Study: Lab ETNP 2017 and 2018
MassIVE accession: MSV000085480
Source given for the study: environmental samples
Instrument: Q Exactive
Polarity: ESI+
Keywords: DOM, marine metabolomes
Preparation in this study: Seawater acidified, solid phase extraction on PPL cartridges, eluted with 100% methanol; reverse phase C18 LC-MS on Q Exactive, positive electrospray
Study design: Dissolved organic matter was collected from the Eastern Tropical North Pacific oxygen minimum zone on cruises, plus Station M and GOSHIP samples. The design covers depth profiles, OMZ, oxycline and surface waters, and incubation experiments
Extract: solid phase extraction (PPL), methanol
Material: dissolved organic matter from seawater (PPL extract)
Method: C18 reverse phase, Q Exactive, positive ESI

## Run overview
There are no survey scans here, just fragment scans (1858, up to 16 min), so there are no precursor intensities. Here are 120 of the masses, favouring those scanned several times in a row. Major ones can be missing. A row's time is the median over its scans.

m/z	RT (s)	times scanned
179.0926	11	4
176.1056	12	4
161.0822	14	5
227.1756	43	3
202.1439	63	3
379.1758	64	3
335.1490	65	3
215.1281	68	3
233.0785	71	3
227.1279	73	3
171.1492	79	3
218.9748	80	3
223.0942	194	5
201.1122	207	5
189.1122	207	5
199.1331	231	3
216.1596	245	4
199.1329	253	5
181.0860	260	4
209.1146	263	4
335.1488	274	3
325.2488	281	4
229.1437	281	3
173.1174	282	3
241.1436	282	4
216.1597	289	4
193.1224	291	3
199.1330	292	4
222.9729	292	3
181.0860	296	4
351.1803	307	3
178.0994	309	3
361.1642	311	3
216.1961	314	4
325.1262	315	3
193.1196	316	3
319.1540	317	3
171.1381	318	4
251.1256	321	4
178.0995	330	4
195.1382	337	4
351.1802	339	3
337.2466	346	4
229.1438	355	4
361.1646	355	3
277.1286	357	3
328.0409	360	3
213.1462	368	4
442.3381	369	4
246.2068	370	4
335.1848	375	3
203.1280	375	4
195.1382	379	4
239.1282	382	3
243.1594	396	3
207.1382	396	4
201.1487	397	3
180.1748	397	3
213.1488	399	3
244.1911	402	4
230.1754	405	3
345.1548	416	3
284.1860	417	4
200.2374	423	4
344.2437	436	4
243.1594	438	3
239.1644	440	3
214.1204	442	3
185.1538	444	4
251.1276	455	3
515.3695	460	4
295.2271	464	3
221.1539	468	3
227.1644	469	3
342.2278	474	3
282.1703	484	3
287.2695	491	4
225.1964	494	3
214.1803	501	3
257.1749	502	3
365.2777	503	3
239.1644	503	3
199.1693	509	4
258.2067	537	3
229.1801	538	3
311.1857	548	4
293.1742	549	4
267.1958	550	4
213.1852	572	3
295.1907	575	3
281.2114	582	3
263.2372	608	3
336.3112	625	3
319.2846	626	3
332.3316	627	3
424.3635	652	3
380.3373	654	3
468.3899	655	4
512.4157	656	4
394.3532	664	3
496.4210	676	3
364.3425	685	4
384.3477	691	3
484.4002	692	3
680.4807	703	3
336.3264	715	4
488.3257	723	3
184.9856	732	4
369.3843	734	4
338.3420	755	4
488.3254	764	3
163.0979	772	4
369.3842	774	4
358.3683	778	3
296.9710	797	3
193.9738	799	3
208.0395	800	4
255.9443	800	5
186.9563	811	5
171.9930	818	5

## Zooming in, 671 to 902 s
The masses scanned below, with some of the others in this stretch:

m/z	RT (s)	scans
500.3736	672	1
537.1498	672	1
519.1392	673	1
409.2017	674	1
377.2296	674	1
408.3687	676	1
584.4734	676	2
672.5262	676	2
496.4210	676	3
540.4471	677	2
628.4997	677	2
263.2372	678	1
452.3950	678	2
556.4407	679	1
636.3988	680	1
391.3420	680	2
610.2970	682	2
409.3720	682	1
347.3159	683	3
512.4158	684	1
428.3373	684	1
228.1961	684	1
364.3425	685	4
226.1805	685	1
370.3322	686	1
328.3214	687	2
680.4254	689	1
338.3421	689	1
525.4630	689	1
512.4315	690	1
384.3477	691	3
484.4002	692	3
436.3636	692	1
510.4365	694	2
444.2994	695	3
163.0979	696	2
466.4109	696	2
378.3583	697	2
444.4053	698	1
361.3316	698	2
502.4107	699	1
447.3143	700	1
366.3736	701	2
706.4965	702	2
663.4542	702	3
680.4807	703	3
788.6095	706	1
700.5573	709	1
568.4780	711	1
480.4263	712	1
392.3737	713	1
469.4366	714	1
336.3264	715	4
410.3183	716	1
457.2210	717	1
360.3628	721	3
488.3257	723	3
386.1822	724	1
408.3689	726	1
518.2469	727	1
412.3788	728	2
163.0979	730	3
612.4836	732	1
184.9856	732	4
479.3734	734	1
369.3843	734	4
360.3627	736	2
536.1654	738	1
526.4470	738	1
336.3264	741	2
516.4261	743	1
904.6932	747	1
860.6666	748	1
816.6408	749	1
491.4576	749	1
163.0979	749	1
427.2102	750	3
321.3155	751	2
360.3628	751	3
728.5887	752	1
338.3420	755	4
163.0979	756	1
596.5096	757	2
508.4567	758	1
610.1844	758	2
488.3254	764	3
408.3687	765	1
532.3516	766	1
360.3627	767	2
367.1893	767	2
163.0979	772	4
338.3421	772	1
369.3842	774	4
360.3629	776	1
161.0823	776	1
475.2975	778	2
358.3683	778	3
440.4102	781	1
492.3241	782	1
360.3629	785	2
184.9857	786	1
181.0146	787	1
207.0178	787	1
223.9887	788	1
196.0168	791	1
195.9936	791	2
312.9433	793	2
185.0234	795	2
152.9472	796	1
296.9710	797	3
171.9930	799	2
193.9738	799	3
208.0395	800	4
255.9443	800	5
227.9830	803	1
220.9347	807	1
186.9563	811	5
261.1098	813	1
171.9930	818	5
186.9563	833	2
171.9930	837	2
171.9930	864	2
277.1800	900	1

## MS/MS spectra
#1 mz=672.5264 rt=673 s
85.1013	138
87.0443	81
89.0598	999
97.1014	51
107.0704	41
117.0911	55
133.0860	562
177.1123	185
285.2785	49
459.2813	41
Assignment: C34H74NO11+; most likely C34H70O11 as [M+NH4]+. No structure assigned. Estimated probability 0.90. Likely class: Organooxygen compounds.
Candidates for C34H70O11 [M+NH4]+, with the chance of each: CCCCCCCCCCCCCCOCCOCCOCCOCCOCCOCCOCCOCCOCCOCCO: 28%; CCCCCCCCCCCCC(C)OCCOCCOCCOCCOCCOCCOCCOCCOCCOCCO (in silico): 5%; something else: 67%
Peak assignments: 85.1013 C6H13+; 87.0443 C4H7O2+; 89.0598 C4H9O2+; 97.1014 C7H13+; 107.0704 C4H11O3+; 117.0911 C6H13O2+; 133.0860 C6H13O3+; 177.1123 C8H17O4+; 285.2785 C18H37O2+; 459.2813 C20H43O11+

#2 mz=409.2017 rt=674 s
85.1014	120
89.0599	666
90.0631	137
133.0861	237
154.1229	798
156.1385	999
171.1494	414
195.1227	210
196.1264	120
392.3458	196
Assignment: Small ions: 171.1494 C9H19N2O+, 156.1385 C9H18NO+, 154.1229 C9H16NO+, 133.0861 C6H13O3+, 89.0599 C4H9O2+, 85.1014 C6H13+. Commonly read as 133.0861 (polyethylene glycol unit), 89.0599 (polyethylene glycol unit), though other structures fit. No formula scored well. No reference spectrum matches.

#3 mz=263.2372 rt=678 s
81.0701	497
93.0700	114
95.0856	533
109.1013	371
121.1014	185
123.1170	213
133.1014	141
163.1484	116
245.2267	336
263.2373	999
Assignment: Composition C18H31O+; not identified further. Estimated probability 1.00. Likely class: Fatty Acyls.
Peak assignments: 81.0701 C6H9+; 93.0700 C7H9+; 95.0856 C7H11+; 109.1013 C8H13+; 123.1170 C9H15+; 133.1014 C10H13+; 163.1484 C12H19+; 245.2267 C18H29+; 263.2373 precursor

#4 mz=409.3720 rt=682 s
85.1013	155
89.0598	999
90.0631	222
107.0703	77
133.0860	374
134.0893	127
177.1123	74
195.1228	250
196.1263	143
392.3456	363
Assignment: Tentatively 2-[2-[2-(2-tetradecoxyethoxy)ethoxy]ethoxy]ethanol, CCCCCCCCCCCCCCOCCOCCOCCOCCO or a related isomer (C22H46O5, [M+NH4]+). What was isolated is the M+1 isotope of that ion. Estimated probability 0.59.

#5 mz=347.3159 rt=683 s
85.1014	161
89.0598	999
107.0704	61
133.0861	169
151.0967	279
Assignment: Composition C20H43O4+; not identified further. Estimated probability 1.00.
Peak assignments: 85.1014 C6H13+; 107.0704 C4H11O3+; 151.0967 C6H15O4+

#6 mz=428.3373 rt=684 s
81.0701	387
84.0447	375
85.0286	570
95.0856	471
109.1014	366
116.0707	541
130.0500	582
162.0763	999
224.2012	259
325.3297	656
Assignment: C24H46NO5+; most likely C24H45NO5 as [M+H]+. No structure assigned. Estimated probability 0.80.
Candidates for C24H45NO5 [M+H]+, with the chance of each: 5-methoxy-4-(octadecanoylamino)-5-oxopentanoic acid, CCCCCCCCCCCCCCCCCC(=O)NC(CCC(=O)O)C(=O)OC: 35%; 5-methoxy-2-(octadecanoylamino)-5-oxopentanoic acid, CCCCCCCCCCCCCCCCCC(=O)NC(CCC(=O)OC)C(=O)O: 23%; 2-(octadecanoylamino)hexanedioic acid, CCCCCCCCCCCCCCCCCC(=O)NC(CCCC(=O)O)C(=O)O (in silico): 3%; something else: 39%
Peak assignments: 81.0701 C6H9+; 84.0447 C4H6NO+; 85.0286 C4H5O2+; 95.0856 C7H11+; 109.1014 C8H13+; 116.0707 C5H10NO2+; 130.0500 C5H8NO3+; 162.0763 C6H12NO4+; 224.2012 C14H26NO+

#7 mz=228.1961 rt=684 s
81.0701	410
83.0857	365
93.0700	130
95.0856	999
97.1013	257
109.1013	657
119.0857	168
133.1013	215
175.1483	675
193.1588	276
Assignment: Composition C13H26NO2+; not identified further. Estimated probability 1.00. Likely class: Fatty Acyls.
Peak assignments: 81.0701 C6H9+; 83.0857 C6H11+; 93.0700 C7H9+; 95.0856 C7H11+; 97.1013 C7H13+; 109.1013 C8H13+; 119.0857 C9H11+; 133.1013 C10H13+; 175.1483 C13H19+; 193.1588 C13H21O+

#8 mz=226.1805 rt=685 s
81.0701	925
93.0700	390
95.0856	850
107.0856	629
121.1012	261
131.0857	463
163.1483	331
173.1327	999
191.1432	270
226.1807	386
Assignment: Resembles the [M+H-H2O]+ spectrum of Brassylic acid (O=C(O)CCCCCCCCCCCC(=O)O, m/z 227.1642); the precursor differs by +HN -O. Ion formula C13H24NO2+. Probably O replaced by NH (such as acid to amide); the site is not known. Treat the relationship as a lead only.
Peak assignments: 81.0701 C6H9+; 93.0700 C7H9+; 95.0856 C7H11+; 107.0856 C8H11+; 131.0857 C10H11+; 163.1483 C12H19+; 173.1327 C13H17+; 191.1432 C13H19O+; 226.1807 precursor

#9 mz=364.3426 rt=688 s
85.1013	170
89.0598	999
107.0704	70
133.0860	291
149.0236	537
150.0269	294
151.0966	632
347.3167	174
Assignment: C20H46NO4+; most likely C20H42O4 as [M+NH4]+. No structure assigned. Estimated probability 0.93. Likely class: Organooxygen compounds.
Candidates for C20H42O4 [M+NH4]+, with the chance of each: 2-[2-(2-tetradecoxyethoxy)ethoxy]ethanol, CCCCCCCCCCCCCCOCCOCCOCCO: 30%; something else: 70%
Peak assignments: 85.1013 C6H13+; 107.0704 C4H11O3+; 151.0966 C6H15O4+; 347.3167 C20H43O4+

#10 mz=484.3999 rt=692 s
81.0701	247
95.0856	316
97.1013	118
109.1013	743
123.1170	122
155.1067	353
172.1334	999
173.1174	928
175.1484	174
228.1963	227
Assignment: Best ion formula, uncertain: C28H54NO5+. Estimated probability 0.90.
Peak assignments: 81.0701 C6H9+; 95.0856 C7H11+; 97.1013 C7H13+; 109.1013 C8H13+; 123.1170 C9H15+; 155.1067 C9H15O2+; 172.1334 C9H18NO2+; 173.1174 C9H17O3+; 175.1484 C13H19+; 228.1963 C13H26NO2+

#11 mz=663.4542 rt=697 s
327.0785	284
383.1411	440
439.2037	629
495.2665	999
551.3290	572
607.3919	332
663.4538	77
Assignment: [M+H]+ of Tris(2,4-di-tert-butylphenyl)phosphate (C42H63O4P); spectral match. CC(C)(C)c1ccc(OP(=O)(Oc2ccc(C(C)(C)C)cc2C(C)(C)C)Oc2ccc(C(C)(C)C)cc2C(C)(C)C)c(C(C)(C)C)c1.
Peak assignments: 383.1411 C22H24O4P+; 439.2037 C26H32O4P+; 495.2665 C30H40O4P+; 551.3290 C34H48O4P+; 607.3919 C38H56O4P+; 663.4538 precursor

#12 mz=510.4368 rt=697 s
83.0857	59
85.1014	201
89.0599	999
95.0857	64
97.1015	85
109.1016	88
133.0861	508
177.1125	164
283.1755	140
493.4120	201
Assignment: C27H60NO7+; most likely C27H56O7 as [M+NH4]+. No structure assigned. Estimated probability 0.95. Likely class: Organooxygen compounds.
Candidates for C27H56O7 [M+NH4]+, with the chance of each: CCCCCCCCCCCCCCCOCCOCCOCCOCCOCCOCCO: 50%; something else: 50%
Peak assignments: 83.0857 C6H11+; 85.1014 C6H13+; 95.0857 C7H11+; 97.1015 C7H13+; 109.1016 C8H13+; 283.1755 C12H27O7+; 493.4120 C27H57O7+

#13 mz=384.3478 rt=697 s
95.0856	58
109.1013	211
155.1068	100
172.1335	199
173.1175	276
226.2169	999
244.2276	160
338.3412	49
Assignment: C23H46NO3+; most likely C23H45NO3 as [M+H]+. No structure assigned. Estimated probability 0.92.
Candidates for C23H45NO3 [M+H]+, with the chance of each: 12-(undecanoylamino)dodecanoic acid, CCCCCCCCCCC(=O)NCCCCCCCCCCCC(=O)O: 6%; CCCCCCCCC(=O)NCCCCCCCCCCCCCC(=O)O (in silico): 4%; [(3R)-1-amino-1-oxotetradecan-3-yl] nonanoate, CCCCCCCCCCCC(CC(N)=O)OC(=O)CCCCCCCC: 3%; something else: 87%
Peak assignments: 95.0856 C7H11+; 109.1013 C8H13+; 155.1068 C9H15O2+; 172.1335 C9H18NO2+; 173.1175 C9H17O3+; 226.2169 C14H28NO+; 244.2276 C14H30NO2+; 338.3412 C22H44NO+

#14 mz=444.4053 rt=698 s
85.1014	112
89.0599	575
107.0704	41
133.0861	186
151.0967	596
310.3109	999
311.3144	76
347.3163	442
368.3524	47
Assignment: Best ion formula, uncertain: C26H54NO4+. Estimated probability 0.85.
Candidates for C26H53NO4 [M+H]+, with the chance of each: N-[2-[2-(2-hydroxypropoxy)propoxy]ethyl]octadecanamide, CCCCCCCCCCCCCCCCCC(=O)NCCOCC(C)OCC(C)O: 13%; CC(C)CCCCCCCCCCCCCCC(=O)NCCOCC(C)OCC(C)O: 4%; something else: 83%
Peak assignments: 85.1014 C6H13+; 107.0704 C4H11O3+; 151.0967 C6H15O4+; 310.3109 C20H40NO+; 347.3163 C20H43O4+; 368.3524 C23H46NO2+

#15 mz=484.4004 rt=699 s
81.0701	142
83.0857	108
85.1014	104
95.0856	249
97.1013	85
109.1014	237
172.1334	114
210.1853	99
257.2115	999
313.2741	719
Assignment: Composition C28H54NO5+; not identified further. Estimated probability 0.96. Likely class: Glycerolipids.
Peak assignments: 81.0701 C6H9+; 83.0857 C6H11+; 85.1014 C6H13+; 95.0856 C7H11+; 97.1013 C7H13+; 109.1014 C8H13+; 172.1334 C9H18NO2+; 210.1853 C13H24NO+; 257.2115 C15H29O3+; 313.2741 C19H37O3+

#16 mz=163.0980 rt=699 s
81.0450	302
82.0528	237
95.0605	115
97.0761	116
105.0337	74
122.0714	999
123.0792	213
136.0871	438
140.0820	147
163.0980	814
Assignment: Composition C8H11N4+; not identified further. Estimated probability 1.00.
Peak assignments: 81.0450 C4H5N2+; 95.0605 C5H7N2+; 97.0761 C5H9N2+; 122.0714 C6H8N3+; 123.0792 C6H9N3+•; 136.0871 C7H10N3+; 163.0980 precursor

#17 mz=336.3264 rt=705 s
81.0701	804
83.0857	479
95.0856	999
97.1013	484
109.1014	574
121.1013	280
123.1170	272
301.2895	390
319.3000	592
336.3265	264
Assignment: C22H42NO+; most likely C22H41NO as [M+H]+. No structure assigned. Estimated probability 0.95.
Peak assignments: 81.0701 C6H9+; 83.0857 C6H11+; 95.0856 C7H11+; 97.1013 C7H13+; 109.1014 C8H13+; 123.1170 C9H15+; 301.2895 C22H37+; 319.3000 C22H39O+; 336.3265 precursor

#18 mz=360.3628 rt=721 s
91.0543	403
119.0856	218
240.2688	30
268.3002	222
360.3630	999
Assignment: Cetalkonium, CCCCCCCCCCCCCCCC[N+](C)(C)Cc1ccccc1 or a close isomer (C25H46N, [M]+). Estimated probability 0.96. Likely class: Benzene and substituted derivatives.
Peak assignments: 91.0543 C7H7+; 119.0856 C9H11+; 240.2688 C16H34N+; 268.3002 C18H38N+; 360.3630 precursor

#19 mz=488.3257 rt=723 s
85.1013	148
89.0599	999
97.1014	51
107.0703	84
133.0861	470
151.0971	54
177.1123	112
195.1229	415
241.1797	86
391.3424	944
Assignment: C22H50NO8S+; most likely C22H46O8S as [M+NH4]+. No structure assigned. Estimated probability 0.98. Likely class: Organic sulfuric acids and derivatives.
Candidates for C22H46O8S [M+NH4]+, with the chance of each: CCCCCCCCCCCCCCOCCOCCOCCOCCOS(=O)(=O)O: 58%; something else: 42%
Peak assignments: 85.1013 C6H13+; 89.0599 C4H9O2+; 97.1014 C7H13+; 107.0703 C4H11O3+; 133.0861 C6H13O3+; 151.0971 C6H15O4+; 177.1123 C8H17O4+; 195.1229 C8H19O5+; 241.1797 C14H25O3+; 391.3424 C22H47O5+

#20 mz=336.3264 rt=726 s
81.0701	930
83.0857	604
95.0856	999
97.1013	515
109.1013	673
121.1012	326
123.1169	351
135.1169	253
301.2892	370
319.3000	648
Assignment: C22H42NO+; most likely C22H41NO as [M+H]+. No structure assigned. Estimated probability 0.95.
Peak assignments: 81.0701 C6H9+; 83.0857 C6H11+; 95.0856 C7H11+; 97.1013 C7H13+; 109.1013 C8H13+; 123.1169 C9H15+; 135.1169 C10H15+; 301.2892 C22H37+; 319.3000 C22H39O+

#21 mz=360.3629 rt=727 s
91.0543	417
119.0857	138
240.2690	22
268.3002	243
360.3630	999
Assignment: Composition C25H46N+; not identified further. Estimated probability 1.00. Likely class: Benzene and substituted derivatives.
Peak assignments: 91.0543 C7H7+; 119.0857 C9H11+; 240.2690 C16H34N+; 268.3002 C18H38N+; 360.3630 precursor

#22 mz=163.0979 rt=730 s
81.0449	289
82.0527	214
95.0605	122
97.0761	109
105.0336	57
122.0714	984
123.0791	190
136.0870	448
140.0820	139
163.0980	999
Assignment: Composition C8H11N4+; not identified further. Estimated probability 1.00.
Peak assignments: 81.0449 C4H5N2+; 95.0605 C5H7N2+; 97.0761 C5H9N2+; 122.0714 C6H8N3+; 123.0791 C6H9N3+•; 136.0870 C7H10N3+; 163.0980 precursor

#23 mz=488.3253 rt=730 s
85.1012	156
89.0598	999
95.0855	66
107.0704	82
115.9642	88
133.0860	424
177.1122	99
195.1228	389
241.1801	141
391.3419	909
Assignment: C22H50NO8S+; most likely C22H46O8S as [M+NH4]+. No structure assigned. Estimated probability 0.96. Likely class: Organic sulfuric acids and derivatives.
Candidates for C22H46O8S [M+NH4]+, with the chance of each: CCCCCCCCCCCCCCOCCOCCOCCOCCOS(=O)(=O)O: 57%; something else: 43%
Peak assignments: 85.1012 C6H13+; 89.0598 C4H9O2+; 95.0855 C7H11+; 107.0704 C4H11O3+; 133.0860 C6H13O3+; 177.1122 C8H17O4+; 195.1228 C8H19O5+; 241.1801 C14H25O3+; 391.3419 C22H47O5+

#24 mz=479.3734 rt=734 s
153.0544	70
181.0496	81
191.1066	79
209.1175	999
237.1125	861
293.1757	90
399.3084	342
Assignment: C29H51O5+; most likely C29H50O5 as [M+H]+. No structure assigned. Estimated probability 0.86.
Peak assignments: 153.0544 C8H9O3+; 181.0496 C9H9O4+; 191.1066 C12H15O2+; 209.1175 C12H17O3+; 237.1125 C13H17O4+; 293.1757 C17H25O4+

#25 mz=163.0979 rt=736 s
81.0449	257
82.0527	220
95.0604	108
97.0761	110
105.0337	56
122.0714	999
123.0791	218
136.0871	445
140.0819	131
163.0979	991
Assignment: Composition C8H11N4+; not identified further. Estimated probability 1.00.
Peak assignments: 81.0449 C4H5N2+; 95.0604 C5H7N2+; 97.0761 C5H9N2+; 122.0714 C6H8N3+; 123.0791 C6H9N3+•; 136.0871 C7H10N3+; 163.0979 precursor

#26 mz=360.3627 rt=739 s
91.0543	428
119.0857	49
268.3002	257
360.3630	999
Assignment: Cetalkonium, CCCCCCCCCCCCCCCC[N+](C)(C)Cc1ccccc1 or a close isomer (C25H46N, [M]+). Estimated probability 0.97.
Peak assignments: 91.0543 C7H7+; 119.0857 C9H11+; 268.3002 C18H38N+; 360.3630 precursor

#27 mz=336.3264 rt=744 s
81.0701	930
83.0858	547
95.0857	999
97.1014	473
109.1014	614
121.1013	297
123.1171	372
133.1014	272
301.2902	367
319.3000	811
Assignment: C22H42NO+; most likely C22H41NO as [M+H]+. No structure assigned. Estimated probability 0.95.
Peak assignments: 81.0701 C6H9+; 83.0858 C6H11+; 95.0857 C7H11+; 97.1014 C7H13+; 109.1014 C8H13+; 123.1171 C9H15+; 133.1014 C10H13+; 301.2902 C22H37+; 319.3000 C22H39O+

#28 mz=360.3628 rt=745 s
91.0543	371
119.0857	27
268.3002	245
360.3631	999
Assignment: Cetalkonium, CCCCCCCCCCCCCCCC[N+](C)(C)Cc1ccccc1 or a close isomer (C25H46N, [M]+). Estimated probability 0.97. Likely class: Benzene and substituted derivatives.
Peak assignments: 91.0543 C7H7+; 119.0857 C9H11+; 268.3002 C18H38N+; 360.3631 precursor

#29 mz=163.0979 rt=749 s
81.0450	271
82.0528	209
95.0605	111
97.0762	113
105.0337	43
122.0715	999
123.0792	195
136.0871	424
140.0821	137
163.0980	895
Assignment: Composition C8H11N4+; not identified further. Estimated probability 1.00.
Peak assignments: 81.0450 C4H5N2+; 95.0605 C5H7N2+; 97.0762 C5H9N2+; 122.0715 C6H8N3+; 123.0792 C6H9N3+•; 136.0871 C7H10N3+; 163.0980 precursor

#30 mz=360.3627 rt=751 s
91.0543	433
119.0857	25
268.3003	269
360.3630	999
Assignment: Cetalkonium, CCCCCCCCCCCCCCCC[N+](C)(C)Cc1ccccc1 or a close isomer (C25H46N, [M]+). Estimated probability 0.97.
Peak assignments: 91.0543 C7H7+; 119.0857 C9H11+; 268.3003 C18H38N+; 360.3630 precursor

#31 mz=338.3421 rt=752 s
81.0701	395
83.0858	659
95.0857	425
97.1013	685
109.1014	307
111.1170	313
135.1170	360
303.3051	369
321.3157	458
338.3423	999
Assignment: Composition C22H44NO+; not identified further. Estimated probability 1.00. Likely class: Fatty Acyls. Possibly formed in the source.
Peak assignments: 81.0701 C6H9+; 83.0858 C6H11+; 95.0857 C7H11+; 97.1013 C7H13+; 109.1014 C8H13+; 111.1170 C8H15+; 135.1170 C10H15+; 303.3051 C22H39+; 321.3157 C22H41O+; 338.3423 precursor

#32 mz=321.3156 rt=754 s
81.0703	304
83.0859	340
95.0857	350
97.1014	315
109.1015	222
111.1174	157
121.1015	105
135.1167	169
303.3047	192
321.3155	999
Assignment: Composition C22H41O+; not identified further. Estimated probability 1.00. Likely class: Fatty Acyls. Possibly formed in the source.
Peak assignments: 81.0703 C6H9+; 83.0859 C6H11+; 95.0857 C7H11+; 97.1014 C7H13+; 109.1015 C8H13+; 111.1174 C8H15+; 135.1167 C10H15+; 303.3047 C22H39+; 321.3155 precursor

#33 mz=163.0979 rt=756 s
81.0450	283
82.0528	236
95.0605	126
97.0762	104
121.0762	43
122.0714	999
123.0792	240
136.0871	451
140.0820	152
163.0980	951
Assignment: Composition C8H11N4+; not identified further. Estimated probability 1.00.
Peak assignments: 81.0450 C4H5N2+; 95.0605 C5H7N2+; 97.0762 C5H9N2+; 121.0762 C7H9N2+; 122.0714 C6H8N3+; 123.0792 C6H9N3+•; 136.0871 C7H10N3+; 163.0980 precursor

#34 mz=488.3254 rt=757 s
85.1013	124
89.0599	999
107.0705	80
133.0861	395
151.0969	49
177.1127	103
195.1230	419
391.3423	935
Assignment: C22H50NO8S+; most likely C22H46O8S as [M+NH4]+. No structure assigned. Estimated probability 0.98. Likely class: Organic sulfuric acids and derivatives.
Candidates for C22H46O8S [M+NH4]+, with the chance of each: CCCCCCCCCCCCCCOCCOCCOCCOCCOS(=O)(=O)O: 58%; something else: 42%
Peak assignments: 85.1013 C6H13+; 89.0599 C4H9O2+; 107.0705 C4H11O3+; 133.0861 C6H13O3+; 151.0969 C6H15O4+; 177.1127 C8H17O4+; 195.1230 C8H19O5+; 391.3423 C22H47O5+

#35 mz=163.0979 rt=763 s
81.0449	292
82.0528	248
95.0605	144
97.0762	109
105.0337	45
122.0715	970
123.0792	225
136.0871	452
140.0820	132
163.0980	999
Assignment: Composition C8H11N4+; not identified further. Estimated probability 1.00.
Peak assignments: 81.0449 C4H5N2+; 95.0605 C5H7N2+; 97.0762 C5H9N2+; 122.0715 C6H8N3+; 123.0792 C6H9N3+•; 136.0871 C7H10N3+; 163.0980 precursor

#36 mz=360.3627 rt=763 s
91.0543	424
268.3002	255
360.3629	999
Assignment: Cetalkonium, CCCCCCCCCCCCCCCC[N+](C)(C)Cc1ccccc1 or a close isomer (C25H46N, [M]+). Estimated probability 0.97. Likely class: Benzene and substituted derivatives.
Peak assignments: 91.0543 C7H7+; 268.3002 C18H38N+; 360.3629 precursor

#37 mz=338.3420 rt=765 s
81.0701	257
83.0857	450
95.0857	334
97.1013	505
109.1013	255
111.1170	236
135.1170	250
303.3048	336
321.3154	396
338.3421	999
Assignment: C22H44NO+; most likely C22H43NO as [M+H]+. No structure assigned. Estimated probability 0.96. Likely class: Fatty Acyls.
Peak assignments: 81.0701 C6H9+; 83.0857 C6H11+; 95.0857 C7H11+; 97.1013 C7H13+; 109.1013 C8H13+; 111.1170 C8H15+; 135.1170 C10H15+; 303.3048 C22H39+; 321.3154 C22H41O+; 338.3421 precursor

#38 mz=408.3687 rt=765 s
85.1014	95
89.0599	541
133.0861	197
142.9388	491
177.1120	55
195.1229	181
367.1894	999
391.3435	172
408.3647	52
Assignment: C22H50NO5+; most likely C22H46O5 as [M+NH4]+. No structure assigned. Much of the strong signal is not assigned to this ion.

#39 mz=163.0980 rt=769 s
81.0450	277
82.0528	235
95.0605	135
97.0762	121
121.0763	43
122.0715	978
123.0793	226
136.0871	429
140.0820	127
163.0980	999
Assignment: Composition C8H11N4+; not identified further. Estimated probability 1.00.
Peak assignments: 81.0450 C4H5N2+; 95.0605 C5H7N2+; 97.0762 C5H9N2+; 121.0763 C7H9N2+; 122.0715 C6H8N3+; 123.0793 C6H9N3+•; 136.0871 C7H10N3+; 163.0980 precursor

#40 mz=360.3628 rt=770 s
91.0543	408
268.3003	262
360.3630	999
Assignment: Cetalkonium, CCCCCCCCCCCCCCCC[N+](C)(C)Cc1ccccc1 or a close isomer (C25H46N, [M]+). Estimated probability 0.97. Likely class: Benzene and substituted derivatives.
Peak assignments: 91.0543 C7H7+; 268.3003 C18H38N+; 360.3630 precursor

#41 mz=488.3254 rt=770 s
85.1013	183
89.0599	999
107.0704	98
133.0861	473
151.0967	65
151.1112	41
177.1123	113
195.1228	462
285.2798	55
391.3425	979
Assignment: C22H50NO8S+; most likely C22H46O8S as [M+NH4]+. No structure assigned. Estimated probability 0.98. Likely class: Organic sulfuric acids and derivatives.
Candidates for C22H46O8S [M+NH4]+, with the chance of each: CCCCCCCCCCCCCCOCCOCCOCCOCCOS(=O)(=O)O: 58%; something else: 42%
Peak assignments: 85.1013 C6H13+; 89.0599 C4H9O2+; 107.0704 C4H11O3+; 133.0861 C6H13O3+; 151.0967 C6H15O4+; 151.1112 C10H15O+; 177.1123 C8H17O4+; 195.1228 C8H19O5+; 285.2798 C18H37O2+; 391.3425 C22H47O5+

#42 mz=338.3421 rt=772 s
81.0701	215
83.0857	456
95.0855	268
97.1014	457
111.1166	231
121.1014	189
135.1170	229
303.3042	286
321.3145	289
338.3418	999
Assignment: C22H44NO+; most likely C22H43NO as [M+H]+. No structure assigned. Estimated probability 0.94. Likely class: Fatty Acyls.
Peak assignments: 81.0701 C6H9+; 83.0857 C6H11+; 95.0855 C7H11+; 97.1014 C7H13+; 111.1166 C8H15+; 135.1170 C10H15+; 303.3042 C22H39+; 321.3145 C22H41O+; 338.3418 precursor

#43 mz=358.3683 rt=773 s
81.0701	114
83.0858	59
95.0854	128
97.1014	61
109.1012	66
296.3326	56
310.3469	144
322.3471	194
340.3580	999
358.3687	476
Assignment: C22H48NO2+; most likely C22H47NO2 as [M+H]+. No structure assigned. Estimated probability 0.98.
Peak assignments: 81.0701 C6H9+; 83.0858 C6H11+; 95.0854 C7H11+; 97.1014 C7H13+; 109.1012 C8H13+; 310.3469 C21H44N+; 322.3471 C22H44N+; 340.3580 C22H46NO+; 358.3687 precursor

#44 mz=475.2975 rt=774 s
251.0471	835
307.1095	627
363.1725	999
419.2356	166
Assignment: C28H44O4P+; most likely C28H43O4P as [M+H]+. No structure assigned. Estimated probability 0.99. Likely class: Organic phosphoric acids and derivatives.
Candidates for C28H43O4P [M+H]+, with the chance of each: bis(2,4-ditert-butylphenyl) hydrogen phosphate, CC(C)(C)c1ccc(OP(=O)(O)Oc2ccc(C(C)(C)C)cc2C(C)(C)C)c(C(C)(C)C)c1: 41%; something else: 59%
Peak assignments: 251.0471 C12H12O4P+; 307.1095 C16H20O4P+; 363.1725 C20H28O4P+; 419.2356 C24H36O4P+

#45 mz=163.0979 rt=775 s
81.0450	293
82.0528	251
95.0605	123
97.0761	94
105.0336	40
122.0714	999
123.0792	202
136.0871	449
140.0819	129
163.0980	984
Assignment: Composition C8H11N4+; not identified further. Estimated probability 1.00.
Peak assignments: 81.0450 C4H5N2+; 95.0605 C5H7N2+; 97.0761 C5H9N2+; 122.0714 C6H8N3+; 123.0792 C6H9N3+•; 136.0871 C7H10N3+; 163.0980 precursor

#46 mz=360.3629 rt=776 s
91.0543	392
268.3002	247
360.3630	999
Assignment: Cetalkonium, CCCCCCCCCCCCCCCC[N+](C)(C)Cc1ccccc1 or a close isomer (C25H46N, [M]+). Estimated probability 0.97. Likely class: Benzene and substituted derivatives.
Peak assignments: 91.0543 C7H7+; 268.3002 C18H38N+; 360.3630 precursor

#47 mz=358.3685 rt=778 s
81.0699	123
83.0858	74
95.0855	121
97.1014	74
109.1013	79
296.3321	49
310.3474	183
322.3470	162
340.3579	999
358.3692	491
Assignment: C22H48NO2+; most likely C22H47NO2 as [M+H]+. No structure assigned. Estimated probability 0.99.
Peak assignments: 81.0699 C6H9+; 83.0858 C6H11+; 95.0855 C7H11+; 97.1014 C7H13+; 109.1013 C8H13+; 296.3321 C20H42N+; 310.3474 C21H44N+; 322.3470 C22H44N+; 340.3579 C22H46NO+; 358.3692 precursor

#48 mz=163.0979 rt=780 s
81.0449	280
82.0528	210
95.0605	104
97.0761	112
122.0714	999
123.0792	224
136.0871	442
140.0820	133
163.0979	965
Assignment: Composition C8H11N4+; not identified further. Estimated probability 1.00.
Peak assignments: 81.0449 C4H5N2+; 95.0605 C5H7N2+; 97.0761 C5H9N2+; 122.0714 C6H8N3+; 123.0792 C6H9N3+•; 136.0871 C7H10N3+; 163.0979 precursor

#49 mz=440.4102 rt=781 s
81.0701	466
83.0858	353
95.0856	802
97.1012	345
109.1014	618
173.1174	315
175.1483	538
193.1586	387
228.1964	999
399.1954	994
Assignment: Small ions: 173.1174 C9H17O3+, 109.1014 C8H13+, 97.1012 C7H13+, 95.0856 C7H11+, 83.0858 C6H11+, 81.0701 C6H9+. No formula scored well. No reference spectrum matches.

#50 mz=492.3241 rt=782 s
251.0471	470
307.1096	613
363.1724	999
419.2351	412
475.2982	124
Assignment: Elutes with scan 44, and the two masses fit one molecule, C28H43O4P, as [M+H]+ there and [M+NH4]+ here. Tentatively bis(2,4-ditert-butylphenyl) hydrogen phosphate, CC(C)(C)c1ccc(OP(=O)(O)Oc2ccc(C(C)(C)C)cc2C(C)(C)C)c(C(C)(C)C)c1 or a related isomer (C28H43O4P, [M+NH4]+). Estimated probability 0.51. Likely class: Organic phosphoric acids and derivatives.
Candidates for C28H43O4P [M+NH4]+, with the chance of each: bis(2,4-ditert-butylphenyl) hydrogen phosphate, CC(C)(C)c1ccc(OP(=O)(O)Oc2ccc(C(C)(C)C)cc2C(C)(C)C)c(C(C)(C)C)c1: 37%; bis(2,6-ditert-butylphenyl) hydrogen phosphate, CC(C)(C)c1cccc(C(C)(C)C)c1OP(=O)(O)Oc1c(C(C)(C)C)cccc1C(C)(C)C: 4%; bis(3,5-ditert-butylphenyl) hydrogen phosphate, CC(C)(C)c1cc(OP(=O)(O)Oc2cc(C(C)(C)C)cc(C(C)(C)C)c2)cc(C(C)(C)C)c1: 3%; something else: 56%
Peak assignments: 251.0471 C12H12O4P+; 307.1096 C16H20O4P+; 363.1724 C20H28O4P+; 419.2351 C24H36O4P+; 475.2982 C28H44O4P+

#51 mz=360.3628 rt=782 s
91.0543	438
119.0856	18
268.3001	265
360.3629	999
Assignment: Cetalkonium, CCCCCCCCCCCCCCCC[N+](C)(C)Cc1ccccc1 or a close isomer (C25H46N, [M]+). Estimated probability 0.97.
Peak assignments: 91.0543 C7H7+; 119.0856 C9H11+; 268.3001 C18H38N+; 360.3629 precursor

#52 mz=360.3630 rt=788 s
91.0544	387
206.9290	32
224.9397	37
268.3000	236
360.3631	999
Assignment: Cetalkonium, CCCCCCCCCCCCCCCC[N+](C)(C)Cc1ccccc1 or a close isomer (C25H46N, [M]+). Estimated probability 0.96. Likely class: Benzene and substituted derivatives.
Peak assignments: 91.0544 C7H7+; 268.3000 C18H38N+; 360.3631 precursor

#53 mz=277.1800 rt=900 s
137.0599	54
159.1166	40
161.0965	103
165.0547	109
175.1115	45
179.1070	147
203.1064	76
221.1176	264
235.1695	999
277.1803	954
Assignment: Composition C17H25O3+; not identified further. Estimated probability 1.00.
Candidates for C17H24O3 [M+H]+, with the chance of each: CC(=O)OC=C1C=C(C(C)(C)C)C(=O)C(C(C)(C)C)=C1: 26%; (3,6-ditert-butyl-2-formylphenyl) acetate, CC(=O)Oc1c(C(C)(C)C)ccc(C(C)(C)C)c1C=O: 3%; something else: 71%
Peak assignments: 137.0599 C8H9O2+; 159.1166 C12H15+; 161.0965 C11H13O+; 165.0547 C9H9O3+; 175.1115 C12H15O+; 179.1070 C11H15O2+; 203.1064 C13H15O2+; 221.1176 C13H17O3+; 235.1695 C15H23O2+; 277.1803 precursor

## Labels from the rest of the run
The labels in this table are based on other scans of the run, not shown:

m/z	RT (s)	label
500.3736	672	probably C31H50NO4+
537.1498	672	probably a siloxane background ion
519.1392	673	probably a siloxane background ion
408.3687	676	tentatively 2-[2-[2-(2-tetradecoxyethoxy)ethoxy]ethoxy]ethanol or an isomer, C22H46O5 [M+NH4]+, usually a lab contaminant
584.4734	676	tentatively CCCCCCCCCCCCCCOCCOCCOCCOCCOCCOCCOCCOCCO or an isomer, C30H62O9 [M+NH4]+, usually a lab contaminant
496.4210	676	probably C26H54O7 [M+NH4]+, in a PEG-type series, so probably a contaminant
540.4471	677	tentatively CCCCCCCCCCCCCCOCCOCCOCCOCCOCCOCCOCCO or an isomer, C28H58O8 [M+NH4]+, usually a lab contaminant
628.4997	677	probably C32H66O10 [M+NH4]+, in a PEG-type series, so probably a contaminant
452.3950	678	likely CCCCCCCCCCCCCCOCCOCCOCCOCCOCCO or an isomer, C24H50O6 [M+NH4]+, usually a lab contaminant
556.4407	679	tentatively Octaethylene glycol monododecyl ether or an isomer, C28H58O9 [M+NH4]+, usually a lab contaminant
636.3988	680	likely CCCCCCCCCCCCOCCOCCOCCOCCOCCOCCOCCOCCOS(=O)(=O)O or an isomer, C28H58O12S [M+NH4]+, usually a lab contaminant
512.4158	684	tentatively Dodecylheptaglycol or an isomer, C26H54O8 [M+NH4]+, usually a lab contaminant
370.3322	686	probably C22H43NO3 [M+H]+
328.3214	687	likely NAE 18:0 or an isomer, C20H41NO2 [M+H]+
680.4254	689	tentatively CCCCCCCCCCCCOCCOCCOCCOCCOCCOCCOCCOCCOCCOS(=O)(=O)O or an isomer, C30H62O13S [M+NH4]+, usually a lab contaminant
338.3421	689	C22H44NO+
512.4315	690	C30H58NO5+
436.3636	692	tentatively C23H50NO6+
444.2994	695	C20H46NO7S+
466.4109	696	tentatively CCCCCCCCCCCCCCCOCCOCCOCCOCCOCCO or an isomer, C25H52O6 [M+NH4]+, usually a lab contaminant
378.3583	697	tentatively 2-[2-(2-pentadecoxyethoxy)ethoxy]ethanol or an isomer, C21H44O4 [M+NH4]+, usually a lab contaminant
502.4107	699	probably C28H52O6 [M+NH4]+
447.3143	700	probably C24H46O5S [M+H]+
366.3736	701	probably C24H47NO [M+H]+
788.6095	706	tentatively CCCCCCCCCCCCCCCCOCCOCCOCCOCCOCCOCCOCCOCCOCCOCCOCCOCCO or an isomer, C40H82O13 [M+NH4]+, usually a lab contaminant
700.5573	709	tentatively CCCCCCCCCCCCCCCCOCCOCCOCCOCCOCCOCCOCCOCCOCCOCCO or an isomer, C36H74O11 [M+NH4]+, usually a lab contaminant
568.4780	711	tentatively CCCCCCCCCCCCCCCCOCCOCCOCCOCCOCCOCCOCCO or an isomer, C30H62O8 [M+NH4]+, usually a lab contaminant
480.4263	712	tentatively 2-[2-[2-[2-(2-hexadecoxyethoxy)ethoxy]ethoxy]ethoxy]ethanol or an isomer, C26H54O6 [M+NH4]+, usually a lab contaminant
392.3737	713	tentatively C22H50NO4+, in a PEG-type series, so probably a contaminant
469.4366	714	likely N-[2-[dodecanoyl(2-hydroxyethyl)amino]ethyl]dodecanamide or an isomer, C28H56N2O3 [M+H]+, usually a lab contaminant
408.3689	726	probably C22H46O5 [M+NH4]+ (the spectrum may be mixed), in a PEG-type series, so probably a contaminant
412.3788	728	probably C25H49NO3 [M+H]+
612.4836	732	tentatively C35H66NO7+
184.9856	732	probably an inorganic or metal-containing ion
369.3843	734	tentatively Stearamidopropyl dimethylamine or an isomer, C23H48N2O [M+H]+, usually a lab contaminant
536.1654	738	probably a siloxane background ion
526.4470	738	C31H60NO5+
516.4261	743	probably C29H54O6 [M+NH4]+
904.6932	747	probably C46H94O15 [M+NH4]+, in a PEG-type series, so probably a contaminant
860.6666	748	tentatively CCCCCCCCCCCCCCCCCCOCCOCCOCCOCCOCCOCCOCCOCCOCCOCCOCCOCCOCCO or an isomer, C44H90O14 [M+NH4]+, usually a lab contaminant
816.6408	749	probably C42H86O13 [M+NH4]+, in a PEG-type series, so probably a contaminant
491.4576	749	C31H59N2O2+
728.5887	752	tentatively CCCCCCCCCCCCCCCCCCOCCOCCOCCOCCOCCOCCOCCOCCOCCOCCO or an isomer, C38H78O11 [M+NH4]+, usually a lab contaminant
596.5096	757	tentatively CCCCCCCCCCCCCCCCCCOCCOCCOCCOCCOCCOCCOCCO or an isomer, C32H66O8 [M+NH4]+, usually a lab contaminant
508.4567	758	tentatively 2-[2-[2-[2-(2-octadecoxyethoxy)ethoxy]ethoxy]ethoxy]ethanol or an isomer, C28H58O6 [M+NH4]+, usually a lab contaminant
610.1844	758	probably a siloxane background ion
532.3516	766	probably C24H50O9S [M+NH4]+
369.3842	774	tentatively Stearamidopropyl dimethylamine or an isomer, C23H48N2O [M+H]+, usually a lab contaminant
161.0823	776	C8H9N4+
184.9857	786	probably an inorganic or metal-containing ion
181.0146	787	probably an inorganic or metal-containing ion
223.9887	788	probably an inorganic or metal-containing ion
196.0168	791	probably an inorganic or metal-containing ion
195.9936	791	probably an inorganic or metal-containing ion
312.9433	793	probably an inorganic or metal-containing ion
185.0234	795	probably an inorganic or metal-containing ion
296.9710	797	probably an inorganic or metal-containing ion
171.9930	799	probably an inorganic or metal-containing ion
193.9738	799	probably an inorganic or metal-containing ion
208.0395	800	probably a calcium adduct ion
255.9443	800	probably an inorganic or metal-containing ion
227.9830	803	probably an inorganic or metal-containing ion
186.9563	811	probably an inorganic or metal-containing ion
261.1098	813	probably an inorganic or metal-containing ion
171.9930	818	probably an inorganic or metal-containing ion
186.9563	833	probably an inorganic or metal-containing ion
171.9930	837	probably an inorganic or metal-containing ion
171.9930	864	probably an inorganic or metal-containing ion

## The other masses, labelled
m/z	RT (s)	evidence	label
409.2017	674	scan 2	unassigned
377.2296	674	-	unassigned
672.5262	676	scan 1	probably C34H70O11 [M+NH4]+, in a PEG-type series, so probably a contaminant
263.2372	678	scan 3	C18H31O+
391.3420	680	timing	probably [M+H]+ of the molecule that gives 408.3687 (C22H46O5), usually a lab contaminant
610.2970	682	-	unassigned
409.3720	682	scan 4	perhaps an isotope peak of C22H50NO5+
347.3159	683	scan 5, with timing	probably [M+H]+ of the molecule that gives 364.3425 (C20H42O4), in a PEG-type series, so probably a contaminant
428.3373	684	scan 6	probably C24H45NO5 [M+H]+
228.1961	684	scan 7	C13H26NO2+
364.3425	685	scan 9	probably C20H42O4 [M+NH4]+, in a PEG-type series, so probably a contaminant
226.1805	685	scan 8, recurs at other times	C13H24NO2+ (perhaps background, or a peak's tail)
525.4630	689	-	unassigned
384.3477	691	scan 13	probably C23H45NO3 [M+H]+
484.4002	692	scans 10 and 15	tentatively C28H54NO5+
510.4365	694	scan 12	probably C27H56O7 [M+NH4]+, in a PEG-type series, so probably a contaminant
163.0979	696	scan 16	C8H11N4+
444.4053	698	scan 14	tentatively C26H54NO4+
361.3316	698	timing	probably [M+H]+ of the molecule that gives 378.3583 (tentatively 2-[2-(2-pentadecoxyethoxy)ethoxy]ethanol or an isomer), usually a lab contaminant
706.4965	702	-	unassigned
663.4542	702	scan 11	putatively Tris(2,4-di-tert-butylphenyl)phosphate, C42H63O4P [M+H]+, usually a lab contaminant
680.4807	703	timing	probably [M+NH4]+ of the molecule that gives 663.4542 (putatively Tris(2,4-di-tert-butylphenyl)phosphate), usually a lab contaminant
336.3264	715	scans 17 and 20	probably C22H41NO [M+H]+
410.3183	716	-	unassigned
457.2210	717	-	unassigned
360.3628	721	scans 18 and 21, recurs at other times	Cetalkonium or an isomer, C25H46N [M]+, usually a lab contaminant (perhaps background, or a peak's tail)
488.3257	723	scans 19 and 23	probably C22H46O8S [M+NH4]+
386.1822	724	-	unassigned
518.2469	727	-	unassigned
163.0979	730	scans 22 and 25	C8H11N4+
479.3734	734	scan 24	probably C29H50O5 [M+H]+
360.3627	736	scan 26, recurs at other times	Cetalkonium or an isomer, C25H46N [M]+, usually a lab contaminant (perhaps background, or a peak's tail)
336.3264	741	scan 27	probably C22H41NO [M+H]+
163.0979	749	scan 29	C8H11N4+
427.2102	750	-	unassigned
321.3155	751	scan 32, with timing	probably [M+H-NH3]+ of the molecule that gives 338.3420 (C22H43NO)
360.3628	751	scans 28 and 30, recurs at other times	Cetalkonium or an isomer, C25H46N [M]+, usually a lab contaminant (perhaps background, or a peak's tail)
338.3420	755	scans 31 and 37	probably C22H43NO [M+H]+
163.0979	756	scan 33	C8H11N4+
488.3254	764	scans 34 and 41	probably C22H46O8S [M+NH4]+
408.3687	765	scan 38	probably C22H46O5 [M+NH4]+ (the spectrum may be mixed)
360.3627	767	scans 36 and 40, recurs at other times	Cetalkonium or an isomer, C25H46N [M]+, usually a lab contaminant (perhaps background, or a peak's tail)
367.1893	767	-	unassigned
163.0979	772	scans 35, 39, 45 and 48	C8H11N4+
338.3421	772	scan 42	probably C22H43NO [M+H]+
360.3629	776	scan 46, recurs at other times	Cetalkonium or an isomer, C25H46N [M]+, usually a lab contaminant (perhaps background, or a peak's tail)
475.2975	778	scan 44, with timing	probably [M+H]+ of the molecule that gives 492.3241 (C28H43O4P), usually a lab contaminant
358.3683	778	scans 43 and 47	probably C22H47NO2 [M+H]+
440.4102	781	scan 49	unassigned
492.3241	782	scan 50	tentatively bis(2,4-ditert-butylphenyl) hydrogen phosphate or an isomer, C28H43O4P [M+NH4]+, usually a lab contaminant
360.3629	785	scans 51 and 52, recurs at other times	Cetalkonium or an isomer, C25H46N [M]+, usually a lab contaminant (perhaps background, or a peak's tail)
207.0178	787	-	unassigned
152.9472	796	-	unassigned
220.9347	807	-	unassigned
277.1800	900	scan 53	C17H25O3+

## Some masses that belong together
- At 676 s, 2 masses probably come from one molecule, tentatively 2-[2-[2-(2-tetradecoxyethoxy)ethoxy]ethoxy]ethanol or an isomer (C22H46O5), usually a lab contaminant: 408.3687 [M+NH4]+ and 391.3420 [M+H]+.
- At 685 s, 2 masses probably come from one molecule, C20H42O4, in a PEG-type series, so probably a contaminant: 364.3425 [M+NH4]+ and 347.3159 [M+H]+.
- At 697 s, 2 masses probably come from one molecule, tentatively 2-[2-(2-pentadecoxyethoxy)ethoxy]ethanol or an isomer (C21H44O4), usually a lab contaminant: 378.3583 [M+NH4]+ and 361.3316 [M+H]+.
- At 702 s, 2 masses probably come from one molecule, putatively Tris(2,4-di-tert-butylphenyl)phosphate (C42H63O4P), usually a lab contaminant: 663.4542 [M+H]+ and 680.4807 [M+NH4]+.
- At 755 s, 2 masses probably come from one molecule, C22H43NO: 338.3420 [M+H]+ and 321.3155 [M+H-NH3]+.
- At 782 s, 2 masses probably come from one molecule, tentatively bis(2,4-ditert-butylphenyl) hydrogen phosphate or an isomer (C28H43O4P), usually a lab contaminant: 492.3241 [M+NH4]+ and 475.2975 [M+H]+.